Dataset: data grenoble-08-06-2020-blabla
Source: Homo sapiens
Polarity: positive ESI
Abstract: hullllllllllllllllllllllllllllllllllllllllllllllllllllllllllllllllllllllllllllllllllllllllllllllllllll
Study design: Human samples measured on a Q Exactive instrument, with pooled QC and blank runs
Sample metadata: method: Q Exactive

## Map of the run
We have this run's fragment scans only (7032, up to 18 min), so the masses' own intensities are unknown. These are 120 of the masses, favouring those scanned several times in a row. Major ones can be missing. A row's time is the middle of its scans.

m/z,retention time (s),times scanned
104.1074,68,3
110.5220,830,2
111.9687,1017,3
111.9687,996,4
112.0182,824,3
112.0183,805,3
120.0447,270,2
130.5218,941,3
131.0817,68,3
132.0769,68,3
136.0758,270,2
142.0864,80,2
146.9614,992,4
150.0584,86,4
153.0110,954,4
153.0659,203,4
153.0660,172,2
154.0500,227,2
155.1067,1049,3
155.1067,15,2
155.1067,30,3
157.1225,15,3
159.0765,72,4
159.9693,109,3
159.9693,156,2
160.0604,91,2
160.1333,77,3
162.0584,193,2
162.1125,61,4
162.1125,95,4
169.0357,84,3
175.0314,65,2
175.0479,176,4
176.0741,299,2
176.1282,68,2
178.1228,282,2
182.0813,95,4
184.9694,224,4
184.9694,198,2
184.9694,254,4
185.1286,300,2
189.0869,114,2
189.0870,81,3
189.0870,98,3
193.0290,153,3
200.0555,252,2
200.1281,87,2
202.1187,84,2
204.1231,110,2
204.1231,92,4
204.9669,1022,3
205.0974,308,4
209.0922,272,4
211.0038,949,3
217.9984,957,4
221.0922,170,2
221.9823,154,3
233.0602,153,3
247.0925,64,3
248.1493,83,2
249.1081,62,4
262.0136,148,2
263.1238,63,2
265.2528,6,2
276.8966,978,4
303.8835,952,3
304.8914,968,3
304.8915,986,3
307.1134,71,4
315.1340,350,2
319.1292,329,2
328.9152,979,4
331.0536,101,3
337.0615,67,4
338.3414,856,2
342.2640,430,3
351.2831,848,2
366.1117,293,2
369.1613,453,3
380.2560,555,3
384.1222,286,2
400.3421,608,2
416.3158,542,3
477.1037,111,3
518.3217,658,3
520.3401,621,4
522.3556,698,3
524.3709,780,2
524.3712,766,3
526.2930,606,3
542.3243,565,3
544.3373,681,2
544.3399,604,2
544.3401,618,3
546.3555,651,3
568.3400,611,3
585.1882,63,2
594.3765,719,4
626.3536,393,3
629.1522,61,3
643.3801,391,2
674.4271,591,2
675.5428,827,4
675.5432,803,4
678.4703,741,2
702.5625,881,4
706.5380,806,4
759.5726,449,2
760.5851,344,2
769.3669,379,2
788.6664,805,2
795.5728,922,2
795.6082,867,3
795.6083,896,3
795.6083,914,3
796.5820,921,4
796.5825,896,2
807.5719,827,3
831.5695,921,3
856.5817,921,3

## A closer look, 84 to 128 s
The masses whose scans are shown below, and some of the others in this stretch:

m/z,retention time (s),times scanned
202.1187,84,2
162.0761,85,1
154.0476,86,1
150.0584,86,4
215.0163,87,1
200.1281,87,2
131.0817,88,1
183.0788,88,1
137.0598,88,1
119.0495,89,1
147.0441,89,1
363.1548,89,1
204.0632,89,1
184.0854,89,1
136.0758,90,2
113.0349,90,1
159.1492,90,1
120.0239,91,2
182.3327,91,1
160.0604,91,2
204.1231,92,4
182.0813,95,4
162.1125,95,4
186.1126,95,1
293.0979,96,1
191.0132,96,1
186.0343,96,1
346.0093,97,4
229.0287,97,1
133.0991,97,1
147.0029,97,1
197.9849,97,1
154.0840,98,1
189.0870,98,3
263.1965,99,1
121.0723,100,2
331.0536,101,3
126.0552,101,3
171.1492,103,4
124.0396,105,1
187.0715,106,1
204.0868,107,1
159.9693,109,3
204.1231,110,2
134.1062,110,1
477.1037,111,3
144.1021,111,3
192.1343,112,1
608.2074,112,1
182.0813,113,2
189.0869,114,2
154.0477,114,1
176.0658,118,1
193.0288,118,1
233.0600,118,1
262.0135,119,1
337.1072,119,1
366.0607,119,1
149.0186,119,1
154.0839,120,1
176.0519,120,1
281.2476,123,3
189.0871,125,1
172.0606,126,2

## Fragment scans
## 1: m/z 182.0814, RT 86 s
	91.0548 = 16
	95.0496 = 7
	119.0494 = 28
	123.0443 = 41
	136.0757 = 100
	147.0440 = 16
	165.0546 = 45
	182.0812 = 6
Composition C9H12NO3+; not identified further. Class: Carboxylic acids and derivatives.

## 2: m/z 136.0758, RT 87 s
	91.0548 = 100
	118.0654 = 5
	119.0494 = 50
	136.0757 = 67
Assigned product ions: 119.0494 C8H7O+, 91.0548 C7H7+. Composition C8H10NO+; not identified further. May be an in-source fragment.

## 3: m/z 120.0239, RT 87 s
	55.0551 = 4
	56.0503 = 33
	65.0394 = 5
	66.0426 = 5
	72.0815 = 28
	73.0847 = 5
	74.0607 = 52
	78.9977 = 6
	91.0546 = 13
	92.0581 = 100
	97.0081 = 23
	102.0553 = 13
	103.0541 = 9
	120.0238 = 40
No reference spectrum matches. No formula scored well.

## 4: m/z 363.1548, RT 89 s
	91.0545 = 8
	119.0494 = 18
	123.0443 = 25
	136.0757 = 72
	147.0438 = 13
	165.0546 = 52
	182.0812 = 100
Assigned product ions: 182.0812 C9H12NO3+, 165.0546 C9H9O3+, 147.0438 C9H7O2+, 136.0757 C8H10NO+, 123.0443 C7H7O2+, 119.0494 C8H7O+. Composition C18H23N2O6+; not identified further. Class: Carboxylic acids and derivatives.

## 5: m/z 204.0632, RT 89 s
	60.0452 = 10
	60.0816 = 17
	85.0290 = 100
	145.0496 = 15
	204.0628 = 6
Likely Tyrosine, NC(Cc1ccc(O)cc1)C(=O)O (C9H11NO3, [M+Na]+). Class: Carboxylic acids and derivatives. This ion alone may not settle the call.

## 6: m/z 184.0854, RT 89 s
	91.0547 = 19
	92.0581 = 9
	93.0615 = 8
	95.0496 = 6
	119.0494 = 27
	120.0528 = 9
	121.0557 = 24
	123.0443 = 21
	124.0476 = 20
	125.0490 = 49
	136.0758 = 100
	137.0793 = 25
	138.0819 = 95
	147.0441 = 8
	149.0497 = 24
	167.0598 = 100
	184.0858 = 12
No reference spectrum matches. No formula scored well. Neutral losses: NH3 to 167.0598, H2O + NH3 to 149.0497. By mass alone: 136.0758 C8H10NO+, 123.0443 C7H7O2+, 91.0547 C7H7+.

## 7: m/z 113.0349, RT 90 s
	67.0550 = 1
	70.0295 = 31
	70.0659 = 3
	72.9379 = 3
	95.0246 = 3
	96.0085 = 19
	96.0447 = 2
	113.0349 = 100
Assigned product ions: 96.0085 C4H2NO2+, 95.0246 C4H3N2O+, 70.0295 C3H4NO+. Uracil, C4H4N2O2, [M+H]+, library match (level 2). SMILES O=c1cc[nH]c(=O)[nH]1. Belongs to Diazines.

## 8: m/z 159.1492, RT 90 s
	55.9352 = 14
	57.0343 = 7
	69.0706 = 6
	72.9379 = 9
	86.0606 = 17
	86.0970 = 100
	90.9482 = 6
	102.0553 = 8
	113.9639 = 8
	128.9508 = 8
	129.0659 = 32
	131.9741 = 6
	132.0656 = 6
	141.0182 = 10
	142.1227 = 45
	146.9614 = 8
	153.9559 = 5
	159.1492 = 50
Fragment formulas: 142.1227 C8H16NO+, 86.0970 C5H12N+, 86.0606 C4H8NO+, 69.0706 C5H9+, 57.0343 C3H5O+. Tentatively C3:0 Cadaverine, CCC(=O)NCCCCCN or a related isomer (C8H18N2O, [M+H]+). Class: Carboxylic acids and derivatives.
Candidates for C8H18N2O [M+H]+, with the chance of each: C3:0 Cadaverine, CCC(=O)NCCCCCN, p=0.41; CC(=O)CNCCCCCN (in silico), p=0.06; N-(3-amino-3-methylbutyl)propanamide, CCC(=O)NCCC(C)(C)N, p=0.04; N-(4-aminopentyl)propanamide, CCC(=O)NCCCC(C)N, p=0.03; not listed, p=0.46

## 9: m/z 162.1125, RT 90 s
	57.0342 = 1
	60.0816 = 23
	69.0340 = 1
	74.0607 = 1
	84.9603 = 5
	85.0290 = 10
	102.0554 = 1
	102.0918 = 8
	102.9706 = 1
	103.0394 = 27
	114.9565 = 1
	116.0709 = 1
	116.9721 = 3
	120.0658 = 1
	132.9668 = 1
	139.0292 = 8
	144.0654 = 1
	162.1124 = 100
Assigned product ions: 103.0394 C4H7O3+, 85.0290 C4H5O2+, 60.0816 C3H10N+. Composition C7H16NO3+; not identified further. Class: Organonitrogen compounds.

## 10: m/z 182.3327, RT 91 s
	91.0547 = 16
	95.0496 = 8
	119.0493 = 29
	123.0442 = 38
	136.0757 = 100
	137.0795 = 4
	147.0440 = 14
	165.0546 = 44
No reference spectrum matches. No formula scored well.

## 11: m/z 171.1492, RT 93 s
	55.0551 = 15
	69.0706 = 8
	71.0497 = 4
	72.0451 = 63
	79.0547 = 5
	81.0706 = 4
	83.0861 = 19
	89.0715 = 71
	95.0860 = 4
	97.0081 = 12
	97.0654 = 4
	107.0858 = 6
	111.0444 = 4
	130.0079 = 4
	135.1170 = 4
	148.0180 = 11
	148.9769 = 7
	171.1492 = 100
Fragments: 89.0715 C3H9N2O+, 83.0861 C6H11+, 72.0451 C3H6NO+, 55.0551 C4H7+. Ion C9H19N2O+, likely [M+H]+ of C9H18N2O; structure open.
Candidates for C9H18N2O [M+H]+, with the chance of each: 3-Cyclohexyl-1,1-dimethylurea, CN(C)C(=O)NC1CCCCC1, p=0.48; not listed, p=0.52

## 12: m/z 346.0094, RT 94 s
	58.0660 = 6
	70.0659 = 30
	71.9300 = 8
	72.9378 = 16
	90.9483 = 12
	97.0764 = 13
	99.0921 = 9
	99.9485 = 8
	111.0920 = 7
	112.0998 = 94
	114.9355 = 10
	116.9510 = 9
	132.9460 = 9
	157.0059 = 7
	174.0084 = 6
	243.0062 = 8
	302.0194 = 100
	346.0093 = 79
Reads as iron adduct ion (FeC10H14N2O8+).

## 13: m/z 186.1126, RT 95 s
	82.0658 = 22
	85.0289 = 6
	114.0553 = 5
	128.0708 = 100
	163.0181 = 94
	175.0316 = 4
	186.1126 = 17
Fragments: 128.0708 C6H10NO2+, 82.0658 C5H8N+. Composition C9H16NO3+; not identified further. Class: Carboxylic acids and derivatives.
Candidates for C9H15NO3 [M+H]+, with the chance of each: CC(=O)CC(C)NC1CCOC1=O (in silico), p=0.07; C=CC(NC(C)CC(C)=O)C(=O)O (in silico), p=0.03; not listed, p=0.90

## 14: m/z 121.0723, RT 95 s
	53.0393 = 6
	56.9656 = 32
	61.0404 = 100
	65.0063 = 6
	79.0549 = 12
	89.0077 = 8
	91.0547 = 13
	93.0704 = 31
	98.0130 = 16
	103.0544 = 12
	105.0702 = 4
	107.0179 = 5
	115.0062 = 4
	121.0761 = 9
Ion formula probably C2H9N4O2+.

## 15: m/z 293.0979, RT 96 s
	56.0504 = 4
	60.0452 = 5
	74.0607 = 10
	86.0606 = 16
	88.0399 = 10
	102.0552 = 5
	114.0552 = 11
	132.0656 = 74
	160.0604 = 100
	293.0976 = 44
Fragments: 160.0604 C6H10NO4+, 132.0656 C5H10NO3+, 86.0606 C4H8NO+. [M+H]+, C10H16N2O8, O=C(O)CN(CCN(CC(=O)O)CC(=O)O)CC(=O)O, EDTA [level 2]. Class: Organic acids and derivatives > Carboxylic acids and derivatives.

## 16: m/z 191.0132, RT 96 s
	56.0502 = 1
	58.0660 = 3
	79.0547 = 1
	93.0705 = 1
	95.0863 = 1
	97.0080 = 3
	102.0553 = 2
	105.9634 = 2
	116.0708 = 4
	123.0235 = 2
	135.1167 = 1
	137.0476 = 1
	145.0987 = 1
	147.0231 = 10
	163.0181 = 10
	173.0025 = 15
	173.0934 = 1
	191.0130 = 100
Peaks explained: 173.0025 C5H5N2O3S+, 163.0181 C4H7N2O3S+, 147.0231 C4H7N2O2S+. Ion C5H7N2O4S+, likely [M+H]+ of C5H6N2O4S; structure open.

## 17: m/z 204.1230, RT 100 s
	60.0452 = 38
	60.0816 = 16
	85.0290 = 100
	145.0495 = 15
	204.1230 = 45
Composition C9H18NO4+; not identified further. Class: Carboxylic acids and derivatives.

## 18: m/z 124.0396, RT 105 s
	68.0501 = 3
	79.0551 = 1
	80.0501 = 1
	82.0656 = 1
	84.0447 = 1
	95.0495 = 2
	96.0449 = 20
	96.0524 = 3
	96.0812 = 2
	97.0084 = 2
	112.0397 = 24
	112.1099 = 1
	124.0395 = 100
Peaks explained: 96.0449 C5H6NO+, 80.0501 C5H6N+, 68.0501 C4H6N+. Composition C6H6NO2+; not identified further.
Candidates for C6H5NO2 [M+H]+, with the chance of each: 5-hydroxypyridine-2-carbaldehyde, O=Cc1ccc(O)cn1, p=0.07; 3-hydroxypyridine-2-carbaldehyde, O=Cc1ncccc1O, p=0.04; 4-oxo-1H-pyridine-2-carbaldehyde, O=Cc1cc(=O)cc[nH]1, p=0.04; [1,3]dioxolo[4,5-b]pyridine, c1cnc2c(c1)OCO2, p=0.04; not listed, p=0.81

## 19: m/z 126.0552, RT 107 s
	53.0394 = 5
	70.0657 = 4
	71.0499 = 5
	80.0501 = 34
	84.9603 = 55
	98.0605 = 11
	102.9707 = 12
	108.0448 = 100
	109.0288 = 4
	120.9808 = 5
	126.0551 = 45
Assigned product ions: 108.0448 C6H6NO+, 98.0605 C5H8NO+, 80.0501 C5H6N+, 71.0499 C4H7O+, 70.0657 C4H8N+, 53.0394 C4H5+. Ion C6H8NO2+, likely [M+H]+ of C6H7NO2; structure open. Class: Phenols.
Candidates for C6H7NO2 [M+H]+, with the chance of each: 4-aminobenzene-1,3-diol, Nc1ccc(O)cc1O, p=0.09; 4-Aminocatechol, Nc1ccc(O)c(O)c1, p=0.09; 3-aminobenzene-1,2-diol, Nc1cccc(O)c1O, p=0.07; 2-aminobenzene-1,3-diol, Nc1c(O)cccc1O, p=0.05; aminohydroquinone, Nc1cc(O)ccc1O, p=0.04; not listed, p=0.66

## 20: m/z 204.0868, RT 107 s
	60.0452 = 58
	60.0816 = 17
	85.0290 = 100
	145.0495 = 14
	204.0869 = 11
Peaks explained: 85.0290 C4H5O2+, 60.0452 C2H6NO+. Composition C8H14NO5+; not identified further.

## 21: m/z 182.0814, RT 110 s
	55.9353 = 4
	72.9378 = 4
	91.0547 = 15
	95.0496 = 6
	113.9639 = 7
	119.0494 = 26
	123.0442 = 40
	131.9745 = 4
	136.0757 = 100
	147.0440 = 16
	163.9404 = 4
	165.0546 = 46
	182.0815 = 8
Fragment formulas: 165.0546 C9H9O3+, 136.0757 C8H10NO+. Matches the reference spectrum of Tyrosine. Formula C9H11NO3, ion [M+H]+, structure NC(Cc1ccc(O)cc1)C(=O)O. Belongs to Carboxylic acids and derivatives.

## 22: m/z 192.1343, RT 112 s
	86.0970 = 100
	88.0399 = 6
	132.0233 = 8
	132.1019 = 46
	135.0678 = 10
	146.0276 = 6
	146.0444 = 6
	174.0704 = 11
Fragment formulas: 132.1019 C6H14NO2+, 88.0399 C3H6NO2+, 86.0970 C5H12N+. Composition C7H18N3O3+; not identified further. Class: Carboxylic acids and derivatives.
Candidates for C7H14N2O3 [M+NH4]+, with the chance of each: CC(C)CC(NC(N)=O)C(=O)O, p=0.17; not listed, p=0.83

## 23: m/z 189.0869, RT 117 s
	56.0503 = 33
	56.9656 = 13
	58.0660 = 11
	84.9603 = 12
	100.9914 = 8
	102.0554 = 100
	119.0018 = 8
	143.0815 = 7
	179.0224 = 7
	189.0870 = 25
Assigned ions: 102.0554 C4H8NO2+, 56.0503 C3H6N+. Composition C7H13N2O4+; not identified further. Class: Carboxylic acids and derivatives. May be an in-source fragment.

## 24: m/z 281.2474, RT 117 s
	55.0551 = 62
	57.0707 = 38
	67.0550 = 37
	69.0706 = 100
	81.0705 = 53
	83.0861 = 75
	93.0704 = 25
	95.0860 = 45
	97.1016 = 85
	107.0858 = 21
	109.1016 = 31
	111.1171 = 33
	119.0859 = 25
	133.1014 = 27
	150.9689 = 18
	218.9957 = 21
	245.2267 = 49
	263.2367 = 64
Assigned ions: 97.1016 C7H13+, 69.0706 C5H9+. Composition C18H33O2+; not identified further. Class: Fatty Acyls.

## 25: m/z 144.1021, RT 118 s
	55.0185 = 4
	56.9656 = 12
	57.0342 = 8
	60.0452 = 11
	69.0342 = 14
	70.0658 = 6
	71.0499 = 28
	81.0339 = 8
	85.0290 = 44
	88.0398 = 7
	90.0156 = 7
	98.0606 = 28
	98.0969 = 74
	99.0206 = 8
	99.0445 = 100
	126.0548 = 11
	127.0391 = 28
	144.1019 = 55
Assigned product ions: 99.0445 C5H7O2+, 98.0969 C6H12N+, 85.0290 C4H5O2+. Composition C7H14NO2+; not identified further.

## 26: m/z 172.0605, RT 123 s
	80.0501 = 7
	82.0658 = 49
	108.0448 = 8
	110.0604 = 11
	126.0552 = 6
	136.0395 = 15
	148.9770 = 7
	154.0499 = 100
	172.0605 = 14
Composition C7H10NO4+; not identified further.

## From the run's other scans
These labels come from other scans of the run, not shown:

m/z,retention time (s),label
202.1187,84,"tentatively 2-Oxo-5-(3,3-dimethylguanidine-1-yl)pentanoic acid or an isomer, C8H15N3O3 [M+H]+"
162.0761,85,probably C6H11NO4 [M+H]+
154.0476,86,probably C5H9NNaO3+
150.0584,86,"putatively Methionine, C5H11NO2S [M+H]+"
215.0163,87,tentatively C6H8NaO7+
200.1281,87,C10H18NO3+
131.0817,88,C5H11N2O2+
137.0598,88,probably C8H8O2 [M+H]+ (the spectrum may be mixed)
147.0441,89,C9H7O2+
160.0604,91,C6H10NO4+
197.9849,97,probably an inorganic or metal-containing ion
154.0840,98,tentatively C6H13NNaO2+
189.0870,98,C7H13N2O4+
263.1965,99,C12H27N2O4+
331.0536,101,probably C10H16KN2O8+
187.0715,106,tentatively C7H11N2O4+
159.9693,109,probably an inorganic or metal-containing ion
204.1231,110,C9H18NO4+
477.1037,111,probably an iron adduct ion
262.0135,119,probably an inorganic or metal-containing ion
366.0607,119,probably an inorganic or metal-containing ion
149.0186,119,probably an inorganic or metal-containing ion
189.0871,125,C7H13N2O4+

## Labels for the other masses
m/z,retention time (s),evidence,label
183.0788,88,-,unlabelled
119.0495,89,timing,probably [M+H-H2O]+ of the molecule that gives 137.0598 (C8H8O2)
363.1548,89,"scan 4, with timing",probably [2M+H]+ of the molecule that gives 204.0632 (likely Tyrosine)
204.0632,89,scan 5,"likely Tyrosine, C9H11NO3 [M+Na]+"
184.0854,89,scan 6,unlabelled
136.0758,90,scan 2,C8H10NO+
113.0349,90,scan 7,"putatively Uracil, C4H4N2O2 [M+H]+"
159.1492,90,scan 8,"tentatively C3:0 Cadaverine or an isomer, C8H18N2O [M+H]+"
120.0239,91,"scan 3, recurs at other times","unlabelled (perhaps background, or a peak's tail)"
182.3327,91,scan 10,unlabelled
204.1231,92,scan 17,C9H18NO4+
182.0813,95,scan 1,C9H12NO3+
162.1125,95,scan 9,C7H16NO3+
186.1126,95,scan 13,C9H16NO3+
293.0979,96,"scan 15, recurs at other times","putatively EDTA, C10H16N2O8 [M+H]+, usually a lab contaminant (perhaps background, or a peak's tail)"
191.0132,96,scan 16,probably C5H6N2O4S [M+H]+
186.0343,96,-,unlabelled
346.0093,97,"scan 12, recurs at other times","probably an iron adduct ion (perhaps background, or a peak's tail)"
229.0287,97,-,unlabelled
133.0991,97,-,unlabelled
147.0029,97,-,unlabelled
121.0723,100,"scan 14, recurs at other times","tentatively C2H9N4O2+ (perhaps background, or a peak's tail)"
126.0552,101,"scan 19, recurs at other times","probably C6H7NO2 [M+H]+ (perhaps background, or a peak's tail)"
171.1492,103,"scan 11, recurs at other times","probably C9H18N2O [M+H]+ (perhaps background, or a peak's tail)"
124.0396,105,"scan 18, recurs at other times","C6H6NO2+ (perhaps background, or a peak's tail)"
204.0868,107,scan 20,C8H14NO5+
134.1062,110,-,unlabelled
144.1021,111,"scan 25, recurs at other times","C7H14NO2+ (perhaps background, or a peak's tail)"
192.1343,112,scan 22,C7H18N3O3+
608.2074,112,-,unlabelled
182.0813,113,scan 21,"putatively Tyrosine, C9H11NO3 [M+H]+"
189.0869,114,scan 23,C7H13N2O4+
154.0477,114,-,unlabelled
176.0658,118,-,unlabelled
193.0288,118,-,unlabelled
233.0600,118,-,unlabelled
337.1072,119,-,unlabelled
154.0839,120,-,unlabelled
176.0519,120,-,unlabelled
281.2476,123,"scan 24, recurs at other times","C18H33O2+ (perhaps background, or a peak's tail)"
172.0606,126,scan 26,C7H10NO4+

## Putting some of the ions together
- At 88 s, 2 masses probably come from one molecule, C8H8O2: 137.0598 [M+H]+ and 119.0495 [M+H-H2O]+.
- At 89 s, 2 masses probably come from one molecule, likely Tyrosine (C9H11NO3): 204.0632 [M+Na]+ and 363.1548 [2M+H]+.